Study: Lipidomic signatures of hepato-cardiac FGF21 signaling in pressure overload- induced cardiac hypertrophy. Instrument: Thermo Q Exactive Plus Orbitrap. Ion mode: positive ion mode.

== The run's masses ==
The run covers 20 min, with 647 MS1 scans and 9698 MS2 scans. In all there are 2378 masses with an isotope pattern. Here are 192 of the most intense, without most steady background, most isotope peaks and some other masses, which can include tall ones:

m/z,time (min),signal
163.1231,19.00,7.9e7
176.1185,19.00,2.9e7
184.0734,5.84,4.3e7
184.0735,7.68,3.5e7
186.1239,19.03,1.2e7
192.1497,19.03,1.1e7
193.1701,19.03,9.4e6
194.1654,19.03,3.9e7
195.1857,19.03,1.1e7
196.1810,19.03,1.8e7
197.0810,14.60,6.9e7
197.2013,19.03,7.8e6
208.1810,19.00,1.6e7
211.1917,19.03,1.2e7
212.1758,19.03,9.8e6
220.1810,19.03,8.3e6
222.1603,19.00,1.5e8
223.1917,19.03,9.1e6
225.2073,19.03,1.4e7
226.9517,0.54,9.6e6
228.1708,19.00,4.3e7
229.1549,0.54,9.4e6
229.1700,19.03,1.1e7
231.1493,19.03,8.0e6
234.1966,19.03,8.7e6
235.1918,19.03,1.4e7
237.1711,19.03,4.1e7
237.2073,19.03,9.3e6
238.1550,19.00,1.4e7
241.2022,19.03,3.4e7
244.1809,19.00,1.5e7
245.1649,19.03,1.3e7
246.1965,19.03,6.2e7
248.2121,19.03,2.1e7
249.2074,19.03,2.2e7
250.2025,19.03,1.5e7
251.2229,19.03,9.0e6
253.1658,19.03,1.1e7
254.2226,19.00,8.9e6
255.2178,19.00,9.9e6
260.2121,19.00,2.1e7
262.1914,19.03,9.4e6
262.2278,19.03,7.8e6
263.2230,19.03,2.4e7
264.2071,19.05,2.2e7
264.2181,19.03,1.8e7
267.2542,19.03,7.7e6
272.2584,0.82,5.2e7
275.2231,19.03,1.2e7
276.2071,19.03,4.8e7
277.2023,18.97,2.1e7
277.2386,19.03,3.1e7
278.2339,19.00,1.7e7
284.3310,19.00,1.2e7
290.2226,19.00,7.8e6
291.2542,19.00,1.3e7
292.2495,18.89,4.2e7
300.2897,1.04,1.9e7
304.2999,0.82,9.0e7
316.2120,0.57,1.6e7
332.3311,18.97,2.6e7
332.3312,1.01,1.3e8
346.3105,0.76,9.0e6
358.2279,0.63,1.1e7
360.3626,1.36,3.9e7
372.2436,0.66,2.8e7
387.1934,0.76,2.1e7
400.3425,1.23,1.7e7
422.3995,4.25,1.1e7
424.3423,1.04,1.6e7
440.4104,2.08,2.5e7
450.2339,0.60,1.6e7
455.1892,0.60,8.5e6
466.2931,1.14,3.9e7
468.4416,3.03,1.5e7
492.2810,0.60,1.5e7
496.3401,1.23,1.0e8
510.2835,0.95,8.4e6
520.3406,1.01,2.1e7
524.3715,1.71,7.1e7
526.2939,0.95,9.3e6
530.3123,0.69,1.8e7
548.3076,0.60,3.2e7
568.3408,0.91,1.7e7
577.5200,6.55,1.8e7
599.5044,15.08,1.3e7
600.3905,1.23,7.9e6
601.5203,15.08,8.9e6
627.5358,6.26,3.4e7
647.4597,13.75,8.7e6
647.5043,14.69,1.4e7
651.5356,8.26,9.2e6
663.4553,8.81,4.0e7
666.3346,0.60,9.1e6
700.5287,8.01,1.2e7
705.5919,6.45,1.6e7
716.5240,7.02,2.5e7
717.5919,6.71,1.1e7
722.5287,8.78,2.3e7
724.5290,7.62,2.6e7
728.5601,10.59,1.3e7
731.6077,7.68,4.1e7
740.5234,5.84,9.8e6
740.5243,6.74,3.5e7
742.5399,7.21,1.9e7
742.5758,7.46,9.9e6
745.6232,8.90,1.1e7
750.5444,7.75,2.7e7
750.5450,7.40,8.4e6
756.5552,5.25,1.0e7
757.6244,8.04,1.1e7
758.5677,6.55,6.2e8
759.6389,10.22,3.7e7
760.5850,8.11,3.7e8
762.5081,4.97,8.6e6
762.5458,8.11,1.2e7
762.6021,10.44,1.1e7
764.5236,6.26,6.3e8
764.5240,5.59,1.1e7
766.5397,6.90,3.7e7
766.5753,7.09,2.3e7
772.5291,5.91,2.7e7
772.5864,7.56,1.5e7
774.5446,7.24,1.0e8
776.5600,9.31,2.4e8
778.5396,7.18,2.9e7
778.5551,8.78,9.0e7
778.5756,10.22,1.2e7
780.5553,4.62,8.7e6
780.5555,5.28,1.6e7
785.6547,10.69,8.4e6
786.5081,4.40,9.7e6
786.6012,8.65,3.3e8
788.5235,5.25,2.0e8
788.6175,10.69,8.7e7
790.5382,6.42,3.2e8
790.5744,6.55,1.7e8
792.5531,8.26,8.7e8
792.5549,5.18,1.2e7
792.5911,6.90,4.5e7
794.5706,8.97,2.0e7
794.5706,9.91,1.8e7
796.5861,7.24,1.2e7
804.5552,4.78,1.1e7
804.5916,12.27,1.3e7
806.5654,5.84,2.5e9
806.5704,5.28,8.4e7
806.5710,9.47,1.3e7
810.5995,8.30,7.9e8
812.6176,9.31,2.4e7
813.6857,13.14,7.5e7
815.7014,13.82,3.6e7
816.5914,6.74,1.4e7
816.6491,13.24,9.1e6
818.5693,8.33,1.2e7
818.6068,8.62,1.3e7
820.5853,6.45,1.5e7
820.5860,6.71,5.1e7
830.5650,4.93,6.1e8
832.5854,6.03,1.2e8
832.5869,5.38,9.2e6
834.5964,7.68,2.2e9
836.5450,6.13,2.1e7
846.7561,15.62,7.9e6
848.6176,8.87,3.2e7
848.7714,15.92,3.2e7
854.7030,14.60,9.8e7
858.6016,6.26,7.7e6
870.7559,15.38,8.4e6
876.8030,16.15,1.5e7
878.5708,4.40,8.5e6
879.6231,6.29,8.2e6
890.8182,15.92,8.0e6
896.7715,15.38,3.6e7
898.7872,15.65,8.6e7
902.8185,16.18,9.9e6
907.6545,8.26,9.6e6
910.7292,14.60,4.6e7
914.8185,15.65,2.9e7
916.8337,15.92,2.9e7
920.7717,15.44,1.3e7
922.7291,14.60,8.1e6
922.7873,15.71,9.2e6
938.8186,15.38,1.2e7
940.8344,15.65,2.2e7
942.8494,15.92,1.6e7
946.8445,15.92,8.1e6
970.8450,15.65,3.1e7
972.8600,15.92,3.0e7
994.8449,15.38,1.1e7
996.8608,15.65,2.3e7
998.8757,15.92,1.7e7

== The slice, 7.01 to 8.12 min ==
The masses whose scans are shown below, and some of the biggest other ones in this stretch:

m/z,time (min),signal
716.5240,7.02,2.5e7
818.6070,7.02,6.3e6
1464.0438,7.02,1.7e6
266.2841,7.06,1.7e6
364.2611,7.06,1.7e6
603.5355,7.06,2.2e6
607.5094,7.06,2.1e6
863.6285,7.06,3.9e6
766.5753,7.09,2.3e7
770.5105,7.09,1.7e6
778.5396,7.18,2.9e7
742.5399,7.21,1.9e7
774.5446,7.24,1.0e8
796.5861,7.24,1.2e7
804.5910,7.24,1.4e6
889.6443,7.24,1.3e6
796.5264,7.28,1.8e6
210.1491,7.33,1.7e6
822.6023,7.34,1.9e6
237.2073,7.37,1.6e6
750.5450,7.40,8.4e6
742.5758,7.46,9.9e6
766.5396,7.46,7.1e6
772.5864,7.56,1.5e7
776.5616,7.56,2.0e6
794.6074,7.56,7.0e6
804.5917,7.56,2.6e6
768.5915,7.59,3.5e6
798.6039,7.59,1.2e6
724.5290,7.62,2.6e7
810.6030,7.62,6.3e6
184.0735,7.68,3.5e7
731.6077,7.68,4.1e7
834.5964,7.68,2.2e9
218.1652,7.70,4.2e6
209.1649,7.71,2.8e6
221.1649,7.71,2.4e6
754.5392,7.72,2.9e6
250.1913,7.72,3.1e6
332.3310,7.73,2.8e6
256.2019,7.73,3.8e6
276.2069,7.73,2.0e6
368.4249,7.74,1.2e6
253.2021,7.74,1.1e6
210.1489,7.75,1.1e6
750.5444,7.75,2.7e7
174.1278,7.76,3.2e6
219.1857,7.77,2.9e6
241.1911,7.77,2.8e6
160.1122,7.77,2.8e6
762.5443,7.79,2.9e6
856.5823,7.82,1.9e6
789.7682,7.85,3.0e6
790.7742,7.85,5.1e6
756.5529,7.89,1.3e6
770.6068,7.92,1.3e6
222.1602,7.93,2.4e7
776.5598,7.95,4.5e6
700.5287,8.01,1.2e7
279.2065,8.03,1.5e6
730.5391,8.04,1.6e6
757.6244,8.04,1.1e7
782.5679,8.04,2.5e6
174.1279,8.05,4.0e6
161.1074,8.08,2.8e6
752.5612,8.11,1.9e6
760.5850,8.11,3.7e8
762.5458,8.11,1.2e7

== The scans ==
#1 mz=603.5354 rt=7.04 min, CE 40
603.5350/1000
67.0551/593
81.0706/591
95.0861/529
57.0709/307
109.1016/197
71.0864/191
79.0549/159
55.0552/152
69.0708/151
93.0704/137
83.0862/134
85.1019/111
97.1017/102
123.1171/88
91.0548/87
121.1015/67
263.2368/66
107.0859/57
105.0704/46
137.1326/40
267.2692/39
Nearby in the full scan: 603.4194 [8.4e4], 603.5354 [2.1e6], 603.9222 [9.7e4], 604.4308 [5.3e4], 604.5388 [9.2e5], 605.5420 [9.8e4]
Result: Likely formula C39H72O5 ([M+H-H2O]+, ion C39H71O4+). Likely class: Glycerolipids.
Peak formulas, by exact mass: 603.5350: C39H71O4+ precursor; 267.2692: C18H35O+; 137.1326: C10H17+; 123.1171: C9H15+; 121.1015: C9H13+; 109.1016: C8H13+; 107.0859: C8H11+; 105.0704: C8H9+; 97.1017: C7H13+; 95.0861: C7H11+; 93.0704: C7H9+; 91.0548: C7H7+; 85.1019: C6H13+; 83.0862: C6H11+; 81.0706: C6H9+; 79.0549: C6H7+; 71.0864: C5H11+; 69.0708: C5H9+; 67.0551: C5H7+; 57.0709: C4H9+; 55.0552: C4H7+

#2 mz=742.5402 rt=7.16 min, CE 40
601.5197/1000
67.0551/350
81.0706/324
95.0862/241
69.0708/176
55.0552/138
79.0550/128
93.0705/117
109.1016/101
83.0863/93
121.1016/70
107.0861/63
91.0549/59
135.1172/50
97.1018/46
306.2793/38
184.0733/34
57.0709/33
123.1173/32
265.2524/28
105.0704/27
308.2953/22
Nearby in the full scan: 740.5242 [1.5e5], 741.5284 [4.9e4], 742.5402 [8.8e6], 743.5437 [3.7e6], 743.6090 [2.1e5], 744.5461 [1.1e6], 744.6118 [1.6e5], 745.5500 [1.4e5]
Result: Level 3: PE 36:3 | C41H76NO8P | [M+H]+.
Peak formulas, by exact mass: 135.1172: C10H15+; 121.1016: C9H13+; 109.1016: C8H13+; 107.0861: C8H11+; 97.1018: C7H13+; 95.0862: C7H11+; 93.0705: C7H9+; 91.0549: C7H7+; 83.0863: C6H11+; 81.0706: C6H9+; 79.0550: C6H7+; 69.0708: C5H9+; 67.0551: C5H7+; 55.0552: C4H7+

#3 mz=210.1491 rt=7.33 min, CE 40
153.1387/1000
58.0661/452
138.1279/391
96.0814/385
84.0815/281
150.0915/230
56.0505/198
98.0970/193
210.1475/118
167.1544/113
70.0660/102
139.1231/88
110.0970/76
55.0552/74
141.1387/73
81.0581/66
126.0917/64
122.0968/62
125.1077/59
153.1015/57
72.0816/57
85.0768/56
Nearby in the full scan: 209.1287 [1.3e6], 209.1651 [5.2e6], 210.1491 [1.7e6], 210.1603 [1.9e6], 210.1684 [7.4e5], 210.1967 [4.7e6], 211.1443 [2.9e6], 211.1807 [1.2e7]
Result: Tentative composition C12H20NO2+. The call may need more than this one scan. The spectrum may be mixed.
Peak formulas, by exact mass: 150.0915: C9H12NO+ loss of C3H8O; 138.1279: C9H16N+ loss of C3H4O2; 126.0917: C7H12NO+ loss of C5H8O; 110.0970: C7H12N+; 98.0970: C6H12N+; 96.0814: C6H10N+; 84.0815: C5H10N+; 72.0816: C4H10N+; 70.0660: C4H8N+; 58.0661: C3H8N+; 56.0505: C3H6N+; 55.0552: C4H7+

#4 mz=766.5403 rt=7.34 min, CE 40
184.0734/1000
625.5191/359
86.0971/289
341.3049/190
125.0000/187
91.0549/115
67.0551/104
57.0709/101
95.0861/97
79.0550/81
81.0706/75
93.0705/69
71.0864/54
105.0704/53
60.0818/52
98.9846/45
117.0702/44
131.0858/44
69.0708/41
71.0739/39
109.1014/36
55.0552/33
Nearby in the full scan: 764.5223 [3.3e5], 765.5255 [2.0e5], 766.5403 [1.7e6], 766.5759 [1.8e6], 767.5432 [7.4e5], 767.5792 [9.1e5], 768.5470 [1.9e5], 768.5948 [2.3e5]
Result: Ion formula C43H77NO8P+; adduct and structure open. Likely class: Glycerophospholipids.
Peak formulas, by exact mass: 184.0734: C5H15NO4P+; 131.0858: C10H11+; 125.0000: C2H6O4P+; 117.0702: C9H9+; 105.0704: C8H9+; 98.9846: H4O4P+; 95.0861: C7H11+; 93.0705: C7H9+; 91.0549: C7H7+; 86.0971: C5H12N+; 81.0706: C6H9+; 79.0550: C6H7+; 71.0864: C5H11+; 69.0708: C5H9+; 67.0551: C5H7+; 60.0818: C3H10N+; 57.0709: C4H9+

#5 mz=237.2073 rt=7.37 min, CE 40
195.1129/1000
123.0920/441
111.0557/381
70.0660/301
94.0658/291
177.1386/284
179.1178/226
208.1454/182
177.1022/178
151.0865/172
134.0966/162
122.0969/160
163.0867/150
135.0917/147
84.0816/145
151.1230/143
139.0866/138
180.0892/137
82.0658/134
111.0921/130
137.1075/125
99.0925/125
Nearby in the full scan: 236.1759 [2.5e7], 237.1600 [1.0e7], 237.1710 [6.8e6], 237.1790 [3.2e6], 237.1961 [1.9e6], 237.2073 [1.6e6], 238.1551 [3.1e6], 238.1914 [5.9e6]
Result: Tentative composition C13H25N4+. This ion alone may not settle the call. The spectrum may be mixed.

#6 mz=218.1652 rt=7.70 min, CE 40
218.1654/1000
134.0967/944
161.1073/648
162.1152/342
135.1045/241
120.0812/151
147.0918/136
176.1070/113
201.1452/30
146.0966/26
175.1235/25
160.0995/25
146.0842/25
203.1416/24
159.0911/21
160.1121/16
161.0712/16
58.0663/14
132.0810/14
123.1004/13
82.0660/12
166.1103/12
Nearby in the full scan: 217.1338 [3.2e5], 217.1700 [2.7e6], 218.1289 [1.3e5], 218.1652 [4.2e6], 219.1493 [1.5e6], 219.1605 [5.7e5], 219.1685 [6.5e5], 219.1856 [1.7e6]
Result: Tentative composition C13H20N3+.
Peak formulas, by exact mass: 218.1654: C13H20N3+ precursor; 162.1152: C10H14N2+•; 161.1073: C10H13N2+ loss of C3H7N; 147.0918: C9H11N2+ loss of C4H9N

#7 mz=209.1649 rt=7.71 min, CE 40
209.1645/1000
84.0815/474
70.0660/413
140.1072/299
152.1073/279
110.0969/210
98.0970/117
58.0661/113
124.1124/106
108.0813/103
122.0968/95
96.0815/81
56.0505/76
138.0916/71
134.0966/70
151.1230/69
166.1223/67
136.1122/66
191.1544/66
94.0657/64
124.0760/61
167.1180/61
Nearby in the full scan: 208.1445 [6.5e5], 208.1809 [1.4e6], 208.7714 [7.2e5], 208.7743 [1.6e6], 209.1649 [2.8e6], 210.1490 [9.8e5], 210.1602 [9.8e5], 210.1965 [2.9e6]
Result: By mass alone: 124.1124 C8H14N+, 124.0760 C7H10NO+, 110.0969 C7H12N+, 108.0813 C7H10N+, 98.0970 C6H12N+, 96.0815 C6H10N+, 94.0657 C6H8N+, 84.0815 C5H10N+, 70.0660 C4H8N+. Commonly read as 84.0815 (lysine or pipecolate immonium), 70.0660 (proline immonium), though other structures fit. The spectrum may be mixed.

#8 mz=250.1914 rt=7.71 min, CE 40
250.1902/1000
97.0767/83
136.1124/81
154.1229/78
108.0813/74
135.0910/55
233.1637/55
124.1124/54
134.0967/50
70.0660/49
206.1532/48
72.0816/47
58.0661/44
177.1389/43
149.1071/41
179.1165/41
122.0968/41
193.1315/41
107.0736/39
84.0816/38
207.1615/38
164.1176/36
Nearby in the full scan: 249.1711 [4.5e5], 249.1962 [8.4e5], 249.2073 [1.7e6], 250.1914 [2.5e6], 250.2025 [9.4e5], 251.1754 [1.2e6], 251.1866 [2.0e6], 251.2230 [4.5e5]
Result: By mass alone: 136.1124 C9H14N+, 124.1124 C8H14N+, 108.0813 C7H10N+, 97.0767 C5H9N2+, 84.0816 C5H10N+, 72.0816 C4H10N+, 70.0660 C4H8N+. Commonly read as 84.0816 (lysine or pipecolate immonium), 70.0660 (proline immonium), though other structures fit.

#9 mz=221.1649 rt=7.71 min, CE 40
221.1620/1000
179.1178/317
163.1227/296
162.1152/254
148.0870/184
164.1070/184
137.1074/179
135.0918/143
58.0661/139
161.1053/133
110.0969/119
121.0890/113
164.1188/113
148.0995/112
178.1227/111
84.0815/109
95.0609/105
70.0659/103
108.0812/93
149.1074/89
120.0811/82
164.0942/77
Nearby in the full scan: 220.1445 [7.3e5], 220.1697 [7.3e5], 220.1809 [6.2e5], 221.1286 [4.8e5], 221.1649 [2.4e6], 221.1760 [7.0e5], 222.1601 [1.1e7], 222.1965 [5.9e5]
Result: Neutral losses: C3H6 to 179.1178. By mass alone: 164.1188 C9H14N3+, 164.0942 C7H10N5+, 110.0969 C7H12N+, 108.0812 C7H10N+, 95.0609 C5H7N2+, 84.0815 C5H10N+, 70.0659 C4H8N+. Commonly read as 84.0815 (lysine or pipecolate immonium), 70.0659 (proline immonium), though other structures fit.

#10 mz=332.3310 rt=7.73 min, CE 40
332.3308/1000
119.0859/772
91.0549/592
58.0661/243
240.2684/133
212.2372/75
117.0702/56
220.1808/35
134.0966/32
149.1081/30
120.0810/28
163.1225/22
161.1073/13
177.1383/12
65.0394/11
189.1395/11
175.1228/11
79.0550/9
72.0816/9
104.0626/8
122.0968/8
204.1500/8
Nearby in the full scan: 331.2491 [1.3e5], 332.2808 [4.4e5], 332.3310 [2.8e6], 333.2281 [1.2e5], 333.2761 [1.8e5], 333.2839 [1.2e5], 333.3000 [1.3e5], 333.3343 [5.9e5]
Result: By mass alone: 119.0859 C9H11+, 117.0702 C9H9+, 91.0549 C7H7+. Commonly read as 91.0549 (benzyl or tropylium), though other structures fit.

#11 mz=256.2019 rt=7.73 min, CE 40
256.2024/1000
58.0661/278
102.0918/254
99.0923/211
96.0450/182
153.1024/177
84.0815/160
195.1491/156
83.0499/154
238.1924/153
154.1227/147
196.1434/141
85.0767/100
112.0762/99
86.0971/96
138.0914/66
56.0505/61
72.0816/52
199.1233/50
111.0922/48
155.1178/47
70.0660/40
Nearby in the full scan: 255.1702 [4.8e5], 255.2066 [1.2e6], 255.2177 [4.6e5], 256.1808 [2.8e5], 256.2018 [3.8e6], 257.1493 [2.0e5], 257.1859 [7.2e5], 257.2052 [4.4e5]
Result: Neutral losses: H2O to 238.1924. By mass alone: 112.0762 C6H10NO+, 111.0922 C6H11N2+, 102.0918 C5H12NO+, 99.0923 C5H11N2+, 96.0450 C5H6NO+, 86.0971 C5H12N+, 85.0767 C4H9N2+, 84.0815 C5H10N+, 83.0499 C5H7O+, 72.0816 C4H10N+, 70.0660 C4H8N+. Commonly read as 86.0971 (leucine or isoleucine immonium), 84.0815 (lysine or pipecolate immonium), though other structures fit.

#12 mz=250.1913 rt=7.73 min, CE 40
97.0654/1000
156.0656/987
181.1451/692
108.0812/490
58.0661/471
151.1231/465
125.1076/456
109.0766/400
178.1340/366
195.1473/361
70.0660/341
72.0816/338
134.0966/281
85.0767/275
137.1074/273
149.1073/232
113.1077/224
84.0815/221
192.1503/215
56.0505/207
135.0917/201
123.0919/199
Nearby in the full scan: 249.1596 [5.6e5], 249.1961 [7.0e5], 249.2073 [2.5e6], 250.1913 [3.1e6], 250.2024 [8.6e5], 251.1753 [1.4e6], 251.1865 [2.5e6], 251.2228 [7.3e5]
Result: Tentative composition C14H24N3O+. This ion alone may not settle the call.
Peak formulas, by exact mass: 192.1503: C11H18N3+ loss of C3H6O; 178.1340: C10H16N3+ loss of C4H8O; 151.1231: C9H15N2+ loss of C5H9NO; 149.1073: C9H13N2+; 137.1074: C8H13N2+; 125.1076: C7H13N2+; 123.0919: C7H11N2+; 113.1077: C6H13N2+; 109.0766: C6H9N2+; 108.0812: C7H10N+; 97.0654: C6H9O+; 85.0767: C4H9N2+; 84.0815: C5H10N+; 72.0816: C4H10N+; 70.0660: C4H8N+; 58.0661: C3H8N+; 56.0505: C3H6N+

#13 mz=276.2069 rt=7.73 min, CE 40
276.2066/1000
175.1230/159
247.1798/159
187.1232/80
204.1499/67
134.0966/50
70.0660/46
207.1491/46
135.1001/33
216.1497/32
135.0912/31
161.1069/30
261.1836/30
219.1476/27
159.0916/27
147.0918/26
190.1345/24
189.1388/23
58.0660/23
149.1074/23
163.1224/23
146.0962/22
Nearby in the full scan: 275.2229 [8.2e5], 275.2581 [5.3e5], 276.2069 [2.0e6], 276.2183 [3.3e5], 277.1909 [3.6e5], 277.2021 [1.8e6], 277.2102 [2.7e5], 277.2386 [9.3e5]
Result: By mass alone: 70.0660 C4H8N+, 58.0660 C3H8N+. Commonly read as 70.0660 (proline immonium), though other structures fit.

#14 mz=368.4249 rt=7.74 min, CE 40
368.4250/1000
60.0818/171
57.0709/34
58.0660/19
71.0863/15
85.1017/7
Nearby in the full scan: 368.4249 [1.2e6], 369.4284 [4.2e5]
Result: Likely docosyl(trimethyl)azanium, CCCCCCCCCCCCCCCCCCCCCC[N+](C)(C)C or a close isomer (C25H54N, [M]+).
Peak formulas, by exact mass: 368.4250: C25H54N+ precursor; 85.1017: C6H13+; 71.0863: C5H11+; 60.0818: C3H10N+; 58.0660: C3H8N+; 57.0709: C4H9+

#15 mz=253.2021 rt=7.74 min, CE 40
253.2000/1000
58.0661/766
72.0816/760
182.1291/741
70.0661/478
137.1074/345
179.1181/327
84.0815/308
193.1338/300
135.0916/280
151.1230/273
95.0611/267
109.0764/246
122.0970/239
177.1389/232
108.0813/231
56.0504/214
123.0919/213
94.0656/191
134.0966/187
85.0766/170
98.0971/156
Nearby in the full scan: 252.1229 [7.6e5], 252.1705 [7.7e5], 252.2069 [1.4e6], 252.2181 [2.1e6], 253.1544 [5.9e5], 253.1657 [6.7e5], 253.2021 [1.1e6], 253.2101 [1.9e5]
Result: By mass alone: 123.0919 C7H11N2+, 109.0764 C6H9N2+, 108.0813 C7H10N+, 98.0971 C6H12N+, 95.0611 C5H7N2+, 94.0656 C6H8N+, 85.0766 C4H9N2+, 84.0815 C5H10N+, 72.0816 C4H10N+, 70.0661 C4H8N+. Commonly read as 84.0815 (lysine or pipecolate immonium), 70.0661 (proline immonium), though other structures fit. The spectrum may be mixed.

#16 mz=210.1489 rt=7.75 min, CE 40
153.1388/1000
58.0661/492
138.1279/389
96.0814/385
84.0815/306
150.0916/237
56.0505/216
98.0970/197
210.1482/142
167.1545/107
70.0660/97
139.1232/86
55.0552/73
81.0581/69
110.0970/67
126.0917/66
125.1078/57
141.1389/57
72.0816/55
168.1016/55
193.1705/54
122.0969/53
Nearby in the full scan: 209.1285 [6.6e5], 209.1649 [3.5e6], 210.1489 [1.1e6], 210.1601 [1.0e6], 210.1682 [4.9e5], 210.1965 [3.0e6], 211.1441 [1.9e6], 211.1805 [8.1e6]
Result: Tentative composition C12H20NO2+. The call may need more than this one scan. The spectrum may be mixed.
Peak formulas, by exact mass: 210.1482: C12H20NO2+ precursor; 150.0916: C9H12NO+ loss of C3H8O; 138.1279: C9H16N+ loss of C3H4O2; 126.0917: C7H12NO+ loss of C5H8O; 110.0970: C7H12N+; 98.0970: C6H12N+; 96.0814: C6H10N+; 84.0815: C5H10N+; 72.0816: C4H10N+; 70.0660: C4H8N+; 58.0661: C3H8N+; 56.0505: C3H6N+; 55.0552: C4H7+

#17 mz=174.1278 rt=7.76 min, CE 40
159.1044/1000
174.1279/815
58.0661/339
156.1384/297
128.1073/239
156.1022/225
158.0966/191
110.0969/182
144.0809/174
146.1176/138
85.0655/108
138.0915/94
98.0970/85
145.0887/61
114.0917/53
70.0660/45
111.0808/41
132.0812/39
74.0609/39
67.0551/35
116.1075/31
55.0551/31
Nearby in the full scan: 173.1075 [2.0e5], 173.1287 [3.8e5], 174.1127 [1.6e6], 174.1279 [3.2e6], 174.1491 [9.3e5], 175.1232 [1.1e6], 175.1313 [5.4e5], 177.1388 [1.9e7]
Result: Likely formula C12H15N ([M+H]+, ion C12H16N+).
Peak formulas, by exact mass: 174.1279: C12H16N+ precursor; 159.1044: C11H13N+•; 158.0966: C11H12N+ loss of CH4; 144.0809: C10H10N+ loss of C2H6; 110.0969: C7H12N+ loss of C5H4; 98.0970: C6H12N+ loss of C6H4; 70.0660: C4H8N+; 58.0661: C3H8N+
Possible structures for C12H15N [M+H]+ (probability): 2,3,3,5-tetramethylindole, CC1=Nc2ccc(C)cc2C1(C)C 0.10; none of these 0.90

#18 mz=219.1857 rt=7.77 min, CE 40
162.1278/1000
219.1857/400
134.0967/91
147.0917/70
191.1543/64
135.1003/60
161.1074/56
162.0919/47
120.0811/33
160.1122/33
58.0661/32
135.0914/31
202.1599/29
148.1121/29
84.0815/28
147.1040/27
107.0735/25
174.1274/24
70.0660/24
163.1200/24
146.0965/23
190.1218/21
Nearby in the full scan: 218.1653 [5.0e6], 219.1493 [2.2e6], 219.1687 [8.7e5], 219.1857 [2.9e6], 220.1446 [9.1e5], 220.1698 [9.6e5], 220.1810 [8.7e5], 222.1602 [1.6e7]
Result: Tentative composition C14H23N2+. The call may need more than this one scan. The spectrum may be mixed.
Peak formulas, by exact mass: 219.1857: C14H23N2+ precursor; 162.1278: C11H16N+ loss of C3H7N; 161.1074: C10H13N2+ loss of C4H10; 147.0917: C9H11N2+ loss of C5H12

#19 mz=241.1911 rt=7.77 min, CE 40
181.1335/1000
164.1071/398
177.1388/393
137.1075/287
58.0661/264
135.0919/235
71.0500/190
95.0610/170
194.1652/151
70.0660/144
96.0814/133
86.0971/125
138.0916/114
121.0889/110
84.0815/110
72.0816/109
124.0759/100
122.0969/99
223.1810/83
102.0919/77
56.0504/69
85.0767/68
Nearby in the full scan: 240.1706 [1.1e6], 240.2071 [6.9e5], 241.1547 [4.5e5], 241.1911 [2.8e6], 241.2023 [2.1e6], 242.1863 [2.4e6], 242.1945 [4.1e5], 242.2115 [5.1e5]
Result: By mass alone: 102.0919 C5H12NO+, 96.0814 C6H10N+, 95.0610 C5H7N2+, 86.0971 C5H12N+, 85.0767 C4H9N2+, 84.0815 C5H10N+, 72.0816 C4H10N+, 71.0500 C4H7O+, 70.0660 C4H8N+. The spectrum may be mixed.

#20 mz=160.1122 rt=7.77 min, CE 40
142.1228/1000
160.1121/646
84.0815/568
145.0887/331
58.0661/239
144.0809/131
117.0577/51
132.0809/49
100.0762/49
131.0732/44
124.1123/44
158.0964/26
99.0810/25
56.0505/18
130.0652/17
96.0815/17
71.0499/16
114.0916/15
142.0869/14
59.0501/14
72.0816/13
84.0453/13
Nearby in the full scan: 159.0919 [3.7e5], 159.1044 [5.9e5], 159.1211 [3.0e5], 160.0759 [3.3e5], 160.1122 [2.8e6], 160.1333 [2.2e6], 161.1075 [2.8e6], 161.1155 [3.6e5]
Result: Likely formula C11H13N ([M+H]+, ion C11H14N+). The spectrum may be mixed.
Peak formulas, by exact mass: 160.1121: C11H14N+ precursor; 145.0887: C10H11N+•; 144.0809: C10H10N+ loss of CH4; 132.0809: C9H10N+ loss of C2H4; 84.0815: C5H10N+ loss of C6H4; 58.0661: C3H8N+

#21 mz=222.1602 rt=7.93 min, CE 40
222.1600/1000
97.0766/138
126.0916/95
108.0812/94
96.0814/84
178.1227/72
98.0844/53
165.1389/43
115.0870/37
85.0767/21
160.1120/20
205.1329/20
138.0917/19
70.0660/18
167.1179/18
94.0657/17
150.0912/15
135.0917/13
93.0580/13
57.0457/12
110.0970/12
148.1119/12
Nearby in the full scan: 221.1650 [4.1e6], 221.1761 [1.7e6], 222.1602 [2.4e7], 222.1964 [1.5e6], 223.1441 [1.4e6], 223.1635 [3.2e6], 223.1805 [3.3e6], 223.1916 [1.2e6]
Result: Tentative composition C12H20N3O+.
Peak formulas, by exact mass: 222.1600: C12H20N3O+ precursor; 178.1227: C11H16NO+ loss of CH4N2; 167.1179: C9H15N2O+ loss of C3H5N; 165.1389: C10H17N2+ loss of C2H3NO; 150.0912: C9H12NO+ loss of C3H8N2; 148.1119: C10H14N+ loss of C2H6N2O; 138.0917: C8H12NO+ loss of C4H8N2; 126.0916: C7H12NO+ loss of C5H8N2; 115.0870: C5H11N2O+; 110.0970: C7H12N+; 108.0812: C7H10N+; 97.0766: C5H9N2+; 96.0814: C6H10N+; 94.0657: C6H8N+; 85.0767: C4H9N2+; 70.0660: C4H8N+; 57.0457: C2H5N2+

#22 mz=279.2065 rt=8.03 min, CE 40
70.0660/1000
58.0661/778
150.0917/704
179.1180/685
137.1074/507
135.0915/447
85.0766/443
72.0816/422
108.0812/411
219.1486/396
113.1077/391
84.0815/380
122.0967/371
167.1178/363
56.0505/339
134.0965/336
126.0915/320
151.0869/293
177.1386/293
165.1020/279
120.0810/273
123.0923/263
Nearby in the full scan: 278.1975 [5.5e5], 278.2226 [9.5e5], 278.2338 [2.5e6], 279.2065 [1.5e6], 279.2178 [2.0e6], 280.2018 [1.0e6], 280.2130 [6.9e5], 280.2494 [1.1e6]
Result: By mass alone: 123.0923 C7H11N2+, 113.1077 C6H13N2+, 108.0812 C7H10N+, 85.0766 C4H9N2+, 84.0815 C5H10N+, 72.0816 C4H10N+, 70.0660 C4H8N+. Commonly read as 84.0815 (lysine or pipecolate immonium), 70.0660 (proline immonium), though other structures fit. The spectrum may be mixed.

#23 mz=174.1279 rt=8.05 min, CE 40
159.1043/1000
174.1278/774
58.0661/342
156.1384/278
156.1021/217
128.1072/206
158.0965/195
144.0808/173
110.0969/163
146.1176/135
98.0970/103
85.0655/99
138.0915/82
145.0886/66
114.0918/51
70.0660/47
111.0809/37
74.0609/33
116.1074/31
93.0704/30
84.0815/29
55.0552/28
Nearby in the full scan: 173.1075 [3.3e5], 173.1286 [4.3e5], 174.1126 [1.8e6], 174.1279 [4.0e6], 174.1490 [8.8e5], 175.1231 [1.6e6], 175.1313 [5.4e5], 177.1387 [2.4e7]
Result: Ion formula C12H16N+; adduct and structure open. This ion alone may not settle the call.
Peak formulas, by exact mass: 174.1278: C12H16N+ precursor; 159.1043: C11H13N+•; 158.0965: C11H12N+ loss of CH4; 144.0808: C10H10N+ loss of C2H6; 110.0969: C7H12N+ loss of C5H4; 98.0970: C6H12N+ loss of C6H4; 70.0660: C4H8N+; 58.0661: C3H8N+

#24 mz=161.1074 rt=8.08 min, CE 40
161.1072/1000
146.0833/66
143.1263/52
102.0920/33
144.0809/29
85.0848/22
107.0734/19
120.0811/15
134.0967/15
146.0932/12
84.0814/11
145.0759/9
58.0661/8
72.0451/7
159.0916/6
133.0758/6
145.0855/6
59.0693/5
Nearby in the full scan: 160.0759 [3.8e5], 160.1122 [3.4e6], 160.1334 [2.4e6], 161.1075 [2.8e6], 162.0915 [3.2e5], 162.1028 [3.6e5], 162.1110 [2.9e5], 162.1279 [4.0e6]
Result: Tentative composition C10H13N2+. The call may need more than this one scan.

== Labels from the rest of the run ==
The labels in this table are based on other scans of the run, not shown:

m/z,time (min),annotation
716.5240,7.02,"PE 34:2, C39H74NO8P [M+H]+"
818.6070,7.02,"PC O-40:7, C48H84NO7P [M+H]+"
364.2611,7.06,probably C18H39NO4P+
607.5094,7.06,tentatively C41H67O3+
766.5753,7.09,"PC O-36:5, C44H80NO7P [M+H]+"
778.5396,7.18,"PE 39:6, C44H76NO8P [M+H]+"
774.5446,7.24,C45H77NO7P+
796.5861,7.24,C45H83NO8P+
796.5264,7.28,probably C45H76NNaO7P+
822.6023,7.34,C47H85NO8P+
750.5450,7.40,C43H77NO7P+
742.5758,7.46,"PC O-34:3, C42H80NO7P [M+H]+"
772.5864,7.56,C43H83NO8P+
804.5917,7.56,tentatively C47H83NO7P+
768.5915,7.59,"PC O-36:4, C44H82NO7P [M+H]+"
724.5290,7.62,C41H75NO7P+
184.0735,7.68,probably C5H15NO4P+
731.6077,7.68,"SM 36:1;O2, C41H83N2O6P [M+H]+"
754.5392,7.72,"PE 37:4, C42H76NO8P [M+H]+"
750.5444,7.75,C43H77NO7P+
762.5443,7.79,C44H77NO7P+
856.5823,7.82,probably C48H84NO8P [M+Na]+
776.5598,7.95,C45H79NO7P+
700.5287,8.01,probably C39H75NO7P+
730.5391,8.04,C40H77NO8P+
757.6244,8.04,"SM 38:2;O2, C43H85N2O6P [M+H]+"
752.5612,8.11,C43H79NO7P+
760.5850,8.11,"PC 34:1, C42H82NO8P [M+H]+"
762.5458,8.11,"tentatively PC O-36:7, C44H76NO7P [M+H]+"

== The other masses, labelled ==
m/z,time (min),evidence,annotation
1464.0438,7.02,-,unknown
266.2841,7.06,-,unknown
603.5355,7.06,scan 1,probably C39H72O5 [M+H-H2O]+
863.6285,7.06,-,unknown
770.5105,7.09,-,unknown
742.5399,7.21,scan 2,"PE 36:3, C41H76NO8P [M+H]+"
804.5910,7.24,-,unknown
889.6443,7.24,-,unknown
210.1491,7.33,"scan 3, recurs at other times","tentatively C12H20NO2+ (the spectrum may be mixed) (perhaps background, or a peak's tail)"
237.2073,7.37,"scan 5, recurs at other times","tentatively C13H25N4+ (the spectrum may be mixed) (perhaps background, or a peak's tail)"
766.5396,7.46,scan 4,C43H77NO8P+
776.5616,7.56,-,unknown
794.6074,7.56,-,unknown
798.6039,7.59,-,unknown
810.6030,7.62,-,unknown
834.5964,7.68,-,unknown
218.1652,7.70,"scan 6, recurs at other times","tentatively C13H20N3+ (perhaps background, or a peak's tail)"
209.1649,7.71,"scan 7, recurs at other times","unknown (perhaps background, or a peak's tail)"
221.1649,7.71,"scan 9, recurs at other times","unknown (perhaps background, or a peak's tail)"
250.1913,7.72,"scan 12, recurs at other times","tentatively C14H24N3O+ (perhaps background, or a peak's tail)"
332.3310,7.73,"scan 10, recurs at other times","unknown (perhaps background, or a peak's tail)"
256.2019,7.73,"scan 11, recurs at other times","unknown (perhaps background, or a peak's tail)"
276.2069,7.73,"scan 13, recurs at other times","unknown (perhaps background, or a peak's tail)"
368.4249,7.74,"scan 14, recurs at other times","likely docosyl(trimethyl)azanium or an isomer, C25H54N [M]+, usually a lab contaminant (perhaps background, or a peak's tail)"
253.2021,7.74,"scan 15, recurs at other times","unknown (perhaps background, or a peak's tail)"
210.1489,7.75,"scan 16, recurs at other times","tentatively C12H20NO2+ (the spectrum may be mixed) (perhaps background, or a peak's tail)"
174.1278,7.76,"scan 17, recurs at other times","probably C12H15N [M+H]+ (perhaps background, or a peak's tail)"
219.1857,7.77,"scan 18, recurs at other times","tentatively C14H23N2+ (the spectrum may be mixed) (perhaps background, or a peak's tail)"
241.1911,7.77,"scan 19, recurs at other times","unknown (perhaps background, or a peak's tail)"
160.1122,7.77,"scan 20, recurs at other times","probably C11H13N [M+H]+ (the spectrum may be mixed) (perhaps background, or a peak's tail)"
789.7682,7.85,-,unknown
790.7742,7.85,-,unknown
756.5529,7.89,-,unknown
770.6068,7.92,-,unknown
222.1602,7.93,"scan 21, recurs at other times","tentatively C12H20N3O+ (perhaps background, or a peak's tail)"
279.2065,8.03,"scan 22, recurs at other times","unknown (perhaps background, or a peak's tail)"
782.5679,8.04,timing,probably [M+Na]+ of the molecule that gives 760.5850 (PC 34:1)
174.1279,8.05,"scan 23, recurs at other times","probably C12H16N+ (perhaps background, or a peak's tail)"
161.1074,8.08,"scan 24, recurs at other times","tentatively C10H13N2+ (perhaps background, or a peak's tail)"

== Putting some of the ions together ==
- At 8.11 min, 2 masses probably come from one molecule, PC 34:1 (C42H82NO8P): 760.5850 [M+H]+ and 782.5679 [M+Na]+.